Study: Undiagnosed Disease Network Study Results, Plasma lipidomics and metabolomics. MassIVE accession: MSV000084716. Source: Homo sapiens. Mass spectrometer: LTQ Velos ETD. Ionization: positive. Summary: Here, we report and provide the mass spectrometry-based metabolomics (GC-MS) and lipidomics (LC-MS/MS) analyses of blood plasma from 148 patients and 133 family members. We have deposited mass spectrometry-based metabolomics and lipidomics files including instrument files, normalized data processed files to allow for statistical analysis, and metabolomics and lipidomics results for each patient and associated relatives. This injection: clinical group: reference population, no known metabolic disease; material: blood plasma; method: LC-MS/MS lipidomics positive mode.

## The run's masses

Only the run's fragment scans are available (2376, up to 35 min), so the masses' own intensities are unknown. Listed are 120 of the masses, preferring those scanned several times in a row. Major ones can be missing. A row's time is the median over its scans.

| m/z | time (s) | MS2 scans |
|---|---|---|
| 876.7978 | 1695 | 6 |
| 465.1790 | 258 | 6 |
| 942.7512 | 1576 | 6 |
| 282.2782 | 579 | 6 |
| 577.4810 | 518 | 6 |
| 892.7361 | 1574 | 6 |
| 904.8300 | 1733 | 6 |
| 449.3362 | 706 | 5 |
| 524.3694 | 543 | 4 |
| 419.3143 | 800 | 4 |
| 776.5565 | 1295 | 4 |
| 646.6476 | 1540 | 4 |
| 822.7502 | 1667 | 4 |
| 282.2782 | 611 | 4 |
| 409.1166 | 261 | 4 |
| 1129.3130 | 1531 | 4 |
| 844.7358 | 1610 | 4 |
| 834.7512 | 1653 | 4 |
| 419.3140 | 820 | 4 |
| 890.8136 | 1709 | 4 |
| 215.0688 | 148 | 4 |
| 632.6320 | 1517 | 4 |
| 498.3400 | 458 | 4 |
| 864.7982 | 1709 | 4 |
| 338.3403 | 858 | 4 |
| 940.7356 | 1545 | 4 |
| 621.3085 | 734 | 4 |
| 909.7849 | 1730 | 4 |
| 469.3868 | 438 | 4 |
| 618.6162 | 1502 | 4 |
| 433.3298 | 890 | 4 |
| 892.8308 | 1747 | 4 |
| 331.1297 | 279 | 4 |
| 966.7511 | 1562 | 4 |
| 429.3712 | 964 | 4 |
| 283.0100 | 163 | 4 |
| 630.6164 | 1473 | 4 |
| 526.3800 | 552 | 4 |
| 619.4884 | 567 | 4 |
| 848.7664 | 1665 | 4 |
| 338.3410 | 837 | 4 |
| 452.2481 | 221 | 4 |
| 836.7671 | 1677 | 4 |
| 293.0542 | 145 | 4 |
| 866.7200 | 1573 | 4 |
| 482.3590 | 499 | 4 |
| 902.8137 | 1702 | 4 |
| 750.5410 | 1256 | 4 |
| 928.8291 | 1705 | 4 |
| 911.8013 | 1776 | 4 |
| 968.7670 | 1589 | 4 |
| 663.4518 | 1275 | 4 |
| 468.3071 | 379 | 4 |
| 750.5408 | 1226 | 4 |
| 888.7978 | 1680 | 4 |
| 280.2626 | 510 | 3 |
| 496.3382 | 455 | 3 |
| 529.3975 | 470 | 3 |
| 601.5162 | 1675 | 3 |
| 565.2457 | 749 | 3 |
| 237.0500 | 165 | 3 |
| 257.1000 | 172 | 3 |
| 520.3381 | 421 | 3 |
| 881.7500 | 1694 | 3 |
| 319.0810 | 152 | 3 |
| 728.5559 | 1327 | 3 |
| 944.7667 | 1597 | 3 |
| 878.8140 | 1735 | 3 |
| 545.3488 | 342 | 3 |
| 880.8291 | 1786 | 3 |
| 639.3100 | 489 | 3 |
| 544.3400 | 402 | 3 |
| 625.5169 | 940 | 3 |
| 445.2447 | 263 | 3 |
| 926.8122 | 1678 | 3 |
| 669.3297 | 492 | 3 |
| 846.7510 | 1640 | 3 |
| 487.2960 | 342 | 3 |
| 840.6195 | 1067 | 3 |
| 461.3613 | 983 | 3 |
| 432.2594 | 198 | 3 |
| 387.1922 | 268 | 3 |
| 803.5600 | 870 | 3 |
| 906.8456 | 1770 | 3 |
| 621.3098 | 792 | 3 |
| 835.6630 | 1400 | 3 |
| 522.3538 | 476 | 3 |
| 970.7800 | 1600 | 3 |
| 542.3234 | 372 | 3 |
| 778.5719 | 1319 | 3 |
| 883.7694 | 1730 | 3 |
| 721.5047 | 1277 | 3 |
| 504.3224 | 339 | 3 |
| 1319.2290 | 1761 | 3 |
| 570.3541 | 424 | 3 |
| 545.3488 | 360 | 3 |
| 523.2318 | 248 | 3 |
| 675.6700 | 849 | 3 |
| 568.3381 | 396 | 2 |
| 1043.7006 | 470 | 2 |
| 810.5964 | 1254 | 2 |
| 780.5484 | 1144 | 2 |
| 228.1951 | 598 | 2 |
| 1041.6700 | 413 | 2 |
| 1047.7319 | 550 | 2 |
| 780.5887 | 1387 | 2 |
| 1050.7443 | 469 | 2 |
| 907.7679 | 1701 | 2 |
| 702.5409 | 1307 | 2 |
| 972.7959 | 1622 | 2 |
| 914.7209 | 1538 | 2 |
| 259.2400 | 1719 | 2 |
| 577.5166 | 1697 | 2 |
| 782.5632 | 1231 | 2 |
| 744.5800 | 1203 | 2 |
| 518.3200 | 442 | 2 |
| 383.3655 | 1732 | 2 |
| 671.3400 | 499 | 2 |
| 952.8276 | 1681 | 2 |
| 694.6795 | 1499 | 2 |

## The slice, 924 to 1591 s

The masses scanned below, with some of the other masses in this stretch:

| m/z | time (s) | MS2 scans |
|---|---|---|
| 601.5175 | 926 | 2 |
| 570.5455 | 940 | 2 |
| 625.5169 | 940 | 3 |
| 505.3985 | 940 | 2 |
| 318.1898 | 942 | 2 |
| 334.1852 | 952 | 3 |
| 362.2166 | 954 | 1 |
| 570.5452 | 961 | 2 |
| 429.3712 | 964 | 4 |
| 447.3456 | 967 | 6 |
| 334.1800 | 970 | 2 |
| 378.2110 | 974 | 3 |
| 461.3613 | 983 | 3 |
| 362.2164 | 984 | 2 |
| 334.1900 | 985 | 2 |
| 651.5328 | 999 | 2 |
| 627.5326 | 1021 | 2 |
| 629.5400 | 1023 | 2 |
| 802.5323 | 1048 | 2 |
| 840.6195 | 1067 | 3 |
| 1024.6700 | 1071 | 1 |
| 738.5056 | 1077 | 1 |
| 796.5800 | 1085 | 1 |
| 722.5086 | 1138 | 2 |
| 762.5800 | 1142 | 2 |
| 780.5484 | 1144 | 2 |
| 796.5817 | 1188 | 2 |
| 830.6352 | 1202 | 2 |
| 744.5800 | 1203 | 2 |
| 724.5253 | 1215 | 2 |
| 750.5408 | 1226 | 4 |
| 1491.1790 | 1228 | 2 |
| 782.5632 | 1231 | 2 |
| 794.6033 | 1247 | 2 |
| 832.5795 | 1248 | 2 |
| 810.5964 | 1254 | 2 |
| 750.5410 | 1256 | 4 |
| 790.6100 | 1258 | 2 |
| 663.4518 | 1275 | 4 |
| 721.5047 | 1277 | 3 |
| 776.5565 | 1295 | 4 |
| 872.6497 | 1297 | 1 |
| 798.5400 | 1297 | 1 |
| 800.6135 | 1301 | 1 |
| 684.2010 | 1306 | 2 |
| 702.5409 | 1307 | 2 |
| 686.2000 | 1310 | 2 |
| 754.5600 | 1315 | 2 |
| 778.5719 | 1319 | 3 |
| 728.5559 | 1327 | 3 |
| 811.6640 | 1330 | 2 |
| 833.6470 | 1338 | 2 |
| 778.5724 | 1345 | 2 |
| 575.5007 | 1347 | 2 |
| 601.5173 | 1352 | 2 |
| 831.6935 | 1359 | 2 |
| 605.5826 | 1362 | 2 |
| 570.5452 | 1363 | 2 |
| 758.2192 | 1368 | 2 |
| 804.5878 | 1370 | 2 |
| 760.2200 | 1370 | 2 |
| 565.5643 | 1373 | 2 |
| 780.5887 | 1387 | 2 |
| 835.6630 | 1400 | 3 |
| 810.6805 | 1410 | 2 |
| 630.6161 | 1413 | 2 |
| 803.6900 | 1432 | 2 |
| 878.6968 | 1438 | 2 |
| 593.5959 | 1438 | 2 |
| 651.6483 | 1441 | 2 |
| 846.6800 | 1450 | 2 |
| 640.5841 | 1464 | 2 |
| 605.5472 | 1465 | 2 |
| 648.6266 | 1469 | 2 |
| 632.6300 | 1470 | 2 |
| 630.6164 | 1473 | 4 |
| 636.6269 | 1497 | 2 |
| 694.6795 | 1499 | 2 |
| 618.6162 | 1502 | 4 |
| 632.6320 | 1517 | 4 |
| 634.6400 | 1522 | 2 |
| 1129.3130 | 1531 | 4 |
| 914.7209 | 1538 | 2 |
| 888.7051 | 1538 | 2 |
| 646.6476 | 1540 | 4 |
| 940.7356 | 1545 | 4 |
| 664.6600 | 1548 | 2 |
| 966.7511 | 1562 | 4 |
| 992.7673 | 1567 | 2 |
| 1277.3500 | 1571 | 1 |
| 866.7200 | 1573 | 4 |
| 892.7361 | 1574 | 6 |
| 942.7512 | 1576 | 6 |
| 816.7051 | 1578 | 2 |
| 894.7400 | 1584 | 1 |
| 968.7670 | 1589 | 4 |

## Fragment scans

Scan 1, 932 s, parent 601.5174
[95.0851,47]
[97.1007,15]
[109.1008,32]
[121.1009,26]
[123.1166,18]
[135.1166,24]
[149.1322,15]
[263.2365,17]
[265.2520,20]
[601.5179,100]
Likely formula C39H70O5 ([M+H-H2O]+, ion C39H69O4+). Confidence 0.84.
Peak assignments: m/z 95.0851 C7H11+ | m/z 97.1007 C7H13+ | m/z 109.1008 C8H13+ | m/z 121.1009 C9H13+ | m/z 123.1166 C9H15+ | m/z 135.1166 C10H15+ | m/z 149.1322 C11H17+ | m/z 263.2365 C18H31O+ | m/z 265.2520 C18H33O+ | m/z 601.5179 precursor

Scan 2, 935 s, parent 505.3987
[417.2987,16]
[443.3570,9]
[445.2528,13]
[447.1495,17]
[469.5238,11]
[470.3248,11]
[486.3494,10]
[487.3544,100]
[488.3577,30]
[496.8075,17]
Best ion formula, uncertain: C30H53N2O4+. This scan alone may not settle the call.

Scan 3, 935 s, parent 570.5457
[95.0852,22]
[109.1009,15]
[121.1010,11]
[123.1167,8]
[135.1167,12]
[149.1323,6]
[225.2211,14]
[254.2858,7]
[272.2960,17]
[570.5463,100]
Low-mass fragments fit 149.1323 C11H17+, 135.1167 C10H15+, 123.1167 C9H15+, 121.1010 C9H13+, 109.1009 C8H13+, 95.0852 C7H11+.

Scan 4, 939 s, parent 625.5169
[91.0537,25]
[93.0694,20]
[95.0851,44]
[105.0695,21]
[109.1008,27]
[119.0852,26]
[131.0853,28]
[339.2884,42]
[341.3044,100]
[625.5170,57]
Best ion formula, uncertain: C41H69O4+. Confidence 0.80. Likely class: Glycerolipids.
Peak assignments: m/z 91.0537 C7H7+ | m/z 93.0694 C7H9+ | m/z 95.0851 C7H11+ | m/z 105.0695 C8H9+ | m/z 109.1008 C8H13+ | m/z 119.0852 C9H11+ | m/z 131.0853 C10H11+ | m/z 339.2884 C21H39O3+ | m/z 341.3044 C21H41O3+ | m/z 625.5170 precursor

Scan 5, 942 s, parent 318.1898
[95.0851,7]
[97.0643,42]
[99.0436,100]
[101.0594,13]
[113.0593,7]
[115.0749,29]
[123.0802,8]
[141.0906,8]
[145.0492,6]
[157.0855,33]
Likely formula C15H24O6 ([M+NH4]+, ion C15H28NO6+). Confidence 0.87.
Structure candidates for C15H24O6 [M+NH4]+, most likely first: CC=COC1C(C2COC(C)(C)O2)OC2OC(C)(C)OC21: 0.11 | other: 0.89
Peak assignments: m/z 95.0851 C7H11+ | m/z 97.0643 C6H9O+ | m/z 99.0436 C5H7O2+ | m/z 101.0594 C5H9O2+ | m/z 113.0593 C6H9O2+ | m/z 115.0749 C6H11O2+ | m/z 123.0802 C8H11O+ | m/z 141.0906 C8H13O2+ | m/z 145.0492 C6H9O4+ | m/z 157.0855 C8H13O3+

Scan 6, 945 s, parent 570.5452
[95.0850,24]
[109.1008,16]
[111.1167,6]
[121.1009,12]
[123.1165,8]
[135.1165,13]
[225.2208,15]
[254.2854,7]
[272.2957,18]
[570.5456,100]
Low-mass fragments fit 135.1165 C10H15+, 123.1165 C9H15+, 121.1009 C9H13+, 111.1167 C8H15+, 109.1008 C8H13+, 95.0850 C7H11+.

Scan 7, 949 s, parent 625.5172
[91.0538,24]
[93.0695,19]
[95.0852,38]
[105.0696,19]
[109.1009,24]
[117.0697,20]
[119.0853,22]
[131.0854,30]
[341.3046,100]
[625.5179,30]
Best ion formula, uncertain: C41H69O4+.
Peak assignments: m/z 91.0538 C7H7+ | m/z 93.0695 C7H9+ | m/z 95.0852 C7H11+ | m/z 105.0696 C8H9+ | m/z 109.1009 C8H13+ | m/z 117.0697 C9H9+ | m/z 119.0853 C9H11+ | m/z 131.0854 C10H11+ | m/z 341.3046 C21H41O3+ | m/z 625.5179 precursor

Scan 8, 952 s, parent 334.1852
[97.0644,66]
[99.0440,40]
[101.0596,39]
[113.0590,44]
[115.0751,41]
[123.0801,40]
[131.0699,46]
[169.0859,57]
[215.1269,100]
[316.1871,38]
Best ion formula, uncertain: C15H28NO7+. This spectrum alone may not be enough to confirm it. Confidence 0.79.
Peak assignments: m/z 97.0644 C6H9O+ | m/z 99.0440 C5H7O2+ | m/z 101.0596 C5H9O2+ | m/z 113.0590 C6H9O2+ | m/z 115.0751 C6H11O2+ | m/z 123.0801 C8H11O+ | m/z 131.0699 C6H11O3+ | m/z 169.0859 C9H13O3+ | m/z 215.1269 C11H19O4+

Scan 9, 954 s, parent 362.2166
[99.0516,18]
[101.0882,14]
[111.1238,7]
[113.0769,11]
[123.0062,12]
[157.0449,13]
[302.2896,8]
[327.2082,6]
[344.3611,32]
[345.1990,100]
The ion is C17H32NO7+. This scan alone may not settle the call.

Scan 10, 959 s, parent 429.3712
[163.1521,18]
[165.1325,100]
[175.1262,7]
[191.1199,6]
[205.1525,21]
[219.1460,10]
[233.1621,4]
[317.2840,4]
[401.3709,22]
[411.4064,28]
The ion is C29H49O2+. This scan alone may not settle the call. Some main peaks are unassigned, so the spectrum may be mixed.

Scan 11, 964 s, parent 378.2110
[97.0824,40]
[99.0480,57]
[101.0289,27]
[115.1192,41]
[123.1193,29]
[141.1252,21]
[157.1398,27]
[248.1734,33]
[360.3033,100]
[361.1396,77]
Best ion formula, uncertain: C17H32NO8+. This scan alone may not settle the call.

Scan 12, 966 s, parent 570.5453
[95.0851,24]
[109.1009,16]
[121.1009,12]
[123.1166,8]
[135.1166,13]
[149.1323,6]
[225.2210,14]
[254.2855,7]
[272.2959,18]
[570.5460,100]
Low-mass fragments fit 149.1323 C11H17+, 135.1166 C10H15+, 123.1166 C9H15+, 121.1009 C9H13+, 109.1009 C8H13+, 95.0851 C7H11+.

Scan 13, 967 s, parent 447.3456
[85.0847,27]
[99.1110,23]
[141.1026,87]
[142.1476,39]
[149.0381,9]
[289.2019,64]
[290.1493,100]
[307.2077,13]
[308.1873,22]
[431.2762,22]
Best ion formula, uncertain: C28H47O4+. This scan alone may not settle the call. Some main peaks are unassigned, so the spectrum may be mixed.

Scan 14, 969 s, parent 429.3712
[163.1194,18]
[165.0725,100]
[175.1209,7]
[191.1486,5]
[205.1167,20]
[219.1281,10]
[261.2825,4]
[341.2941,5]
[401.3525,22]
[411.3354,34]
Best ion formula, uncertain: C29H49O2+. This scan alone may not settle the call. Some main peaks are unassigned, so the spectrum may be mixed.

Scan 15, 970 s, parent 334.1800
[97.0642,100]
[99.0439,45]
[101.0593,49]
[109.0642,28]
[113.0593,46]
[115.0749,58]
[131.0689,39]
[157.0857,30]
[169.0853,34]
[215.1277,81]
Low-mass fragments fit 157.0857 C8H13O3+, 115.0749 C6H11O2+, 113.0593 C6H9O2+, 109.0642 C7H9O+, 101.0593 C5H9O2+, 99.0439 C5H7O2+.

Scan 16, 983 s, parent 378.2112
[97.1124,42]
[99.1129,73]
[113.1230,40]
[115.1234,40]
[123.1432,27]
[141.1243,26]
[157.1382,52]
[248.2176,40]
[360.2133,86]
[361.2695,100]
Best ion formula, uncertain: C17H32NO8+. This scan alone may not settle the call.

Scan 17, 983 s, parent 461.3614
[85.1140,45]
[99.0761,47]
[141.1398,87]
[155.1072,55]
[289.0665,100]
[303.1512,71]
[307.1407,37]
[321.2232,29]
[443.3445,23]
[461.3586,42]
Best ion formula, uncertain: C29H49O4+. This scan alone may not settle the call. Some main peaks are unassigned, so the spectrum may be mixed.

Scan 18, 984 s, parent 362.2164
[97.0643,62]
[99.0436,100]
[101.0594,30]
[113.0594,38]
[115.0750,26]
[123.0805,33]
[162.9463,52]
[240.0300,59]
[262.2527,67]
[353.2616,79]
Likely formula C17H28O7 ([M+NH4]+, ion C17H32NO7+). This scan alone may not settle the call. Confidence 0.75.
Peak assignments: m/z 97.0643 C6H9O+ | m/z 99.0436 C5H7O2+ | m/z 101.0594 C5H9O2+ | m/z 113.0594 C6H9O2+ | m/z 115.0750 C6H11O2+ | m/z 123.0805 C8H11O+

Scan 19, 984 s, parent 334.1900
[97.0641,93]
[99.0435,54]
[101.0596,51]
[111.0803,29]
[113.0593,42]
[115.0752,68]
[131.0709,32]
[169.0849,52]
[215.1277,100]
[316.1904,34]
Low-mass fragments fit 115.0752 C6H11O2+, 113.0593 C6H9O2+, 111.0803 C7H11O+, 101.0596 C5H9O2+.

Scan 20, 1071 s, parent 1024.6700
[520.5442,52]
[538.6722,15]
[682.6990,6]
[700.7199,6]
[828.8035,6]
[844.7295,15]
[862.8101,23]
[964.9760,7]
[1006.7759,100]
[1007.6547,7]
Best ion formula, uncertain: C52H98NO18+. This scan alone may not settle the call. Some main peaks are unassigned, so the spectrum may be mixed.

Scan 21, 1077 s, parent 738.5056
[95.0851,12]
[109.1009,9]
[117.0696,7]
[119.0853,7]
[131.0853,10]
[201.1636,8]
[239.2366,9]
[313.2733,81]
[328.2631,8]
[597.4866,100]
The ion is C41H73NO8P+. Confidence 1.00.
Peak assignments: m/z 95.0851 C7H11+ | m/z 109.1009 C8H13+ | m/z 117.0696 C9H9+ | m/z 119.0853 C9H11+ | m/z 131.0853 C10H11+ | m/z 201.1636 C15H21+ | m/z 239.2366 C16H31O+ | m/z 313.2733 C19H37O3+ | m/z 328.2631 C22H34NO+ | m/z 597.4866 C39H65O4+

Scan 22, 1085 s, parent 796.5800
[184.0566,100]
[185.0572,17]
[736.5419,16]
Best ion formula, uncertain: C45H83NO8P+. This scan alone may not settle the call.

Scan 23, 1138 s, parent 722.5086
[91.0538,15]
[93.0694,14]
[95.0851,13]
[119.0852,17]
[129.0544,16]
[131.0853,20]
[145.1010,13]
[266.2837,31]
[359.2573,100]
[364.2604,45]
The ion is C41H73NO7P+. Confidence 1.00.
Peak assignments: m/z 91.0538 C7H7+ | m/z 93.0694 C7H9+ | m/z 95.0851 C7H11+ | m/z 119.0852 C9H11+ | m/z 129.0544 C6H9O3+ | m/z 131.0853 C10H11+ | m/z 145.1010 C11H13+ | m/z 266.2837 C18H36N+ | m/z 359.2573 C23H35O3+ | m/z 364.2604 C18H39NO4P+

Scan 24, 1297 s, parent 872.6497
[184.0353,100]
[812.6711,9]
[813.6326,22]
Best ion formula, uncertain: C52H91NO7P+.

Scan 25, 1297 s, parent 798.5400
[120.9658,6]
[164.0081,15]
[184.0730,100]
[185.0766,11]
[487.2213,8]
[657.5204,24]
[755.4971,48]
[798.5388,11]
The ion is C45H78NNaO7P+. Confidence 0.92.
Peak assignments: m/z 164.0081 C2H8NNaO4P+ | m/z 487.2213 C25H37NaO6P+ | m/z 755.4971 C43H73NaO7P+ (loss of C2H5N) | m/z 798.5388 precursor

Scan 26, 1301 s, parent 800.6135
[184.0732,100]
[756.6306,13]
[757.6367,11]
The ion is C45H87NO8P+. Confidence 0.93.
Peak assignments: m/z 184.0732 C5H15NO4P+

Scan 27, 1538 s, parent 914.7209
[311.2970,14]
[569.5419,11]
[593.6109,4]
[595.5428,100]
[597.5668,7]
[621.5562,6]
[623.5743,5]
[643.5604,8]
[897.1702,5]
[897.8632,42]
Best ion formula, uncertain: C59H96NO6+.
Peak assignments: m/z 595.5428 C41H71O2+ | m/z 623.5743 C43H75O2+

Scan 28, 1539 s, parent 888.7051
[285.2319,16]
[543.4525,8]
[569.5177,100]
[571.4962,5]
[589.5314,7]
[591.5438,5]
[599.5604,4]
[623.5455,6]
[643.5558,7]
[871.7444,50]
Best ion formula, uncertain: C57H94NO6+.

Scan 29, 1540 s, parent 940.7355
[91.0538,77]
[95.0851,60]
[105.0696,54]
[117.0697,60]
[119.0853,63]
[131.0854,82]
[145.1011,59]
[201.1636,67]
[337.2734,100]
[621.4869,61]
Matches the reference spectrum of TG 58:12: C61H94O6, ion [M+NH4]+.
Peak assignments: m/z 91.0538 C7H7+ | m/z 95.0851 C7H11+ | m/z 105.0696 C8H9+ | m/z 117.0697 C9H9+ | m/z 119.0853 C9H11+ | m/z 131.0854 C10H11+ | m/z 145.1011 C11H13+ | m/z 201.1636 C15H21+ | m/z 337.2734 C21H37O3+ | m/z 621.4869 C41H65O4+

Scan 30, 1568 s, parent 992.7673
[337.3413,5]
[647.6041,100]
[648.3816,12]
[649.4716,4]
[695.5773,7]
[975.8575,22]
Best ion formula, uncertain: C65H102NO6+.

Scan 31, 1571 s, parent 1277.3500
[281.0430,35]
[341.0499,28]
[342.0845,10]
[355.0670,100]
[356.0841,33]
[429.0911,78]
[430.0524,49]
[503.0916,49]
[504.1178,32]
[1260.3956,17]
Likely siloxane background ion. This scan alone may not settle the call. Confidence 0.93.

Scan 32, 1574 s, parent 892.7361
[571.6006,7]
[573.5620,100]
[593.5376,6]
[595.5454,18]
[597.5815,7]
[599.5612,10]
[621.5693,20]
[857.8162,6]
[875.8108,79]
Best ion formula, uncertain: C57H98NO6+.

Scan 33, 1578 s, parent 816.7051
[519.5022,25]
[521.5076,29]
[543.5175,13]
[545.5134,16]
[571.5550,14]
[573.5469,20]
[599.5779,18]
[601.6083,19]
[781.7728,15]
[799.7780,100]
Best ion formula, uncertain: C51H94NO6+.

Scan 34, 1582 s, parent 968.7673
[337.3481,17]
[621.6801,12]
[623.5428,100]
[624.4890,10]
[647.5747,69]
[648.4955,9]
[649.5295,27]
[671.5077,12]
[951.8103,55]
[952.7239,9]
Best ion formula, uncertain: C63H102NO6+. Confidence 0.88.
Peak assignments: m/z 623.5428 C45H69N+• | m/z 624.4890 C44H64O2+• | m/z 647.5747 C45H75O2+ | m/z 648.4955 C42H66NO4+ | m/z 671.5077 C41H69NO6+•

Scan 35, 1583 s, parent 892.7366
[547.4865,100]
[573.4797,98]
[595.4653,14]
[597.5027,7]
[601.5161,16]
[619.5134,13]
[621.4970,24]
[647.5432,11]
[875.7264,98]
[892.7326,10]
The ion is C57H98NO6+.

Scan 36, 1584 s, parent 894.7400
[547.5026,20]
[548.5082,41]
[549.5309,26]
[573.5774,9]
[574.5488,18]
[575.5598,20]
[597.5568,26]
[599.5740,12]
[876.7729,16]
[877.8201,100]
Best ion formula, uncertain: C57H98NO6+. The selected precursor is its M+2 isotope peak.

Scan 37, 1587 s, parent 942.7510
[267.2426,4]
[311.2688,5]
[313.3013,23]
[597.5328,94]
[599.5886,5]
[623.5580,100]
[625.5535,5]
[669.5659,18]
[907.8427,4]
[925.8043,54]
Best ion formula, uncertain: C61H100NO6+. Confidence 0.73.
Peak assignments: m/z 623.5580 C39H75O5+ | m/z 625.5535 C42H73O3+ | m/z 669.5659 C43H75NO4+•

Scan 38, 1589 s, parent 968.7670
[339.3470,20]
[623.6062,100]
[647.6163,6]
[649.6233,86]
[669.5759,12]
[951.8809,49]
Best ion formula, uncertain: C63H102NO6+. This scan alone may not settle the call.

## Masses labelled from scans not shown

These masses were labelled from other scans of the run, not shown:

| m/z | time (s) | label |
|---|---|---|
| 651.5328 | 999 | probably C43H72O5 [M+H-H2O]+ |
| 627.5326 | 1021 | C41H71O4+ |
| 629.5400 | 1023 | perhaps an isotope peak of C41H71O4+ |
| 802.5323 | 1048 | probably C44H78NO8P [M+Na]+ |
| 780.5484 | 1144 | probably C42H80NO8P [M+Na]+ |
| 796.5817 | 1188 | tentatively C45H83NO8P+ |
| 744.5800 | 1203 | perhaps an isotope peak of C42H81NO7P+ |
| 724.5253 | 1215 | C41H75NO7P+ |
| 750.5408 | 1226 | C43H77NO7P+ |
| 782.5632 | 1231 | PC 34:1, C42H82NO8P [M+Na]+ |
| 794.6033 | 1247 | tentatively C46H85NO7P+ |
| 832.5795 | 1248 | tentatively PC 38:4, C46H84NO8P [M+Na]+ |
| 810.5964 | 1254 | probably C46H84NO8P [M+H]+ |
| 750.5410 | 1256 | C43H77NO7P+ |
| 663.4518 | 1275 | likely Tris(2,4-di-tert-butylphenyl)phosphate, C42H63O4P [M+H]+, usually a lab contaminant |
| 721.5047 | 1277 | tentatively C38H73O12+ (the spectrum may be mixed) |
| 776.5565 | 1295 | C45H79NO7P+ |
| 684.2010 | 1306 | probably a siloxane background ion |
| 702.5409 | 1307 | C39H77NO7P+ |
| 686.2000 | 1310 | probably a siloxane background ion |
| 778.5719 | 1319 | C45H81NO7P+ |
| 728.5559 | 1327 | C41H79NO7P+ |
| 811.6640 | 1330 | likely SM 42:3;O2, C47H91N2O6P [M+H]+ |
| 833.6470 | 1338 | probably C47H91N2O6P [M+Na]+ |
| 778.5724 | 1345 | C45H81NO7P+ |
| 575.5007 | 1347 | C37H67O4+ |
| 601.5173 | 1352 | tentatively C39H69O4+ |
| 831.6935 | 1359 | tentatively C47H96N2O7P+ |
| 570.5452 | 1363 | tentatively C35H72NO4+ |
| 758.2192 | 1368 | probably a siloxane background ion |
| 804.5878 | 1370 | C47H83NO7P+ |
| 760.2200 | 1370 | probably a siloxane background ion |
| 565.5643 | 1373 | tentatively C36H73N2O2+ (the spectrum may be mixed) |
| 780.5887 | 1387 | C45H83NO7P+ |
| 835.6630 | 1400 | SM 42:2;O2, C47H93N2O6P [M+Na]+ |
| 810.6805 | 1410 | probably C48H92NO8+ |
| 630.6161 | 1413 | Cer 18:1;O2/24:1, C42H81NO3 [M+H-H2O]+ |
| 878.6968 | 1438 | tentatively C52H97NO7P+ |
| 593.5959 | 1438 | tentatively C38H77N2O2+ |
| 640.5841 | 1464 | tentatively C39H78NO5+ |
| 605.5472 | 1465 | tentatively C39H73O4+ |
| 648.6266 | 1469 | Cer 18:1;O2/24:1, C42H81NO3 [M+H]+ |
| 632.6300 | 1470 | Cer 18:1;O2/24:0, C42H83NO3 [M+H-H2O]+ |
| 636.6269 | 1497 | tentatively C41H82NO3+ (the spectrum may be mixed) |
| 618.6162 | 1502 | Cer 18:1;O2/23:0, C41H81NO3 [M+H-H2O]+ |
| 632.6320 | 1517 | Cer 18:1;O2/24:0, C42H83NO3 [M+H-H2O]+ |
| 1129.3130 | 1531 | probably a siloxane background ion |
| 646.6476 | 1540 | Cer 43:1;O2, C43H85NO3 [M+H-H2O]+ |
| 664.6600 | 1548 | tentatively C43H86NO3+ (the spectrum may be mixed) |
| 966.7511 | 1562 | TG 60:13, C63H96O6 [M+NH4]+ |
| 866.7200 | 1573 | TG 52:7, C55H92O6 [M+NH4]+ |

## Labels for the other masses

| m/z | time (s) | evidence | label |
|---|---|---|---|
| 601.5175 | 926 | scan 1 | probably C39H70O5 [M+H-H2O]+ |
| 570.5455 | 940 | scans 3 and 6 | not assigned |
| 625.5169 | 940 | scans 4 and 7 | tentatively C41H69O4+ |
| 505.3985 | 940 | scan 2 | tentatively C30H53N2O4+ |
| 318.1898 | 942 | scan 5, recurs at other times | probably C15H24O6 [M+NH4]+ (perhaps background, or a peak's tail) |
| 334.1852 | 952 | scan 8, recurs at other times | tentatively C15H28NO7+ (perhaps background, or a peak's tail) |
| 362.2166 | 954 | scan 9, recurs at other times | probably C17H32NO7+ (perhaps background, or a peak's tail) |
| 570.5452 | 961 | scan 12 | not assigned |
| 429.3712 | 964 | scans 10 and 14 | probably C29H49O2+ (the spectrum may be mixed) |
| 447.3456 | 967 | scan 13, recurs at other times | tentatively C28H47O4+ (the spectrum may be mixed) (perhaps background, or a peak's tail) |
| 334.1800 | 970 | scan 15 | not assigned |
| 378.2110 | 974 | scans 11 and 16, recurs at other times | tentatively C17H32NO8+ (perhaps background, or a peak's tail) |
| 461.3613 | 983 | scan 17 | tentatively C29H49O4+ (the spectrum may be mixed) |
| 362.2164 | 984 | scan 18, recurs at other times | probably C17H28O7 [M+NH4]+ (perhaps background, or a peak's tail) |
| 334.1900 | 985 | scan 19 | not assigned |
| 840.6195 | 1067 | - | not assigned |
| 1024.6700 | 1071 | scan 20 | tentatively C52H98NO18+ (the spectrum may be mixed) |
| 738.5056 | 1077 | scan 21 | C41H73NO8P+ |
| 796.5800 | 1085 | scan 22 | tentatively C45H83NO8P+ |
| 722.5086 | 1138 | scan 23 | C41H73NO7P+ |
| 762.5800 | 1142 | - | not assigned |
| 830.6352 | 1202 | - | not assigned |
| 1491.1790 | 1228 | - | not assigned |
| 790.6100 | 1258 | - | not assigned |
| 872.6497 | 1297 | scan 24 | tentatively C52H91NO7P+ |
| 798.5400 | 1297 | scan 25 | C45H78NNaO7P+ |
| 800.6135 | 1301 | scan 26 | C45H87NO8P+ |
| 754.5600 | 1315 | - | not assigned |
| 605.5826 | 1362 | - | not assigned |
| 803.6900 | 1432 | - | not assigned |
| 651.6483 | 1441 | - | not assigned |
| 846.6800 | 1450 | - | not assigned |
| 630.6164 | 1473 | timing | probably [M+H-H2O]+ of the molecule that gives 648.6266 (Cer 18:1;O2/24:1) |
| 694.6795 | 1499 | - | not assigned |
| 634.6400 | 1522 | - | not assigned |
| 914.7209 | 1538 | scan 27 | tentatively C59H96NO6+ |
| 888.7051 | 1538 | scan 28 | tentatively C57H94NO6+ |
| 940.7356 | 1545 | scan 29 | putatively TG 58:12, C61H94O6 [M+NH4]+ |
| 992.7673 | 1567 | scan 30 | tentatively C65H102NO6+ |
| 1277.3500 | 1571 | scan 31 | probably a siloxane background ion |
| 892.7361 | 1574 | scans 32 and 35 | tentatively C57H98NO6+ |
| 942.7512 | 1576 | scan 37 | tentatively C61H100NO6+ |
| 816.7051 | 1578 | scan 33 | tentatively C51H94NO6+ |
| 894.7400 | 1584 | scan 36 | perhaps an isotope peak of C57H98NO6+ |
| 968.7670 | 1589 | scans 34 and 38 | tentatively C63H102NO6+ |

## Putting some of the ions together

- At 1469 s, 2 masses probably come from one molecule, Cer 18:1;O2/24:1 (C42H81NO3): 648.6266 [M+H]+ and 630.6164 [M+H-H2O]+.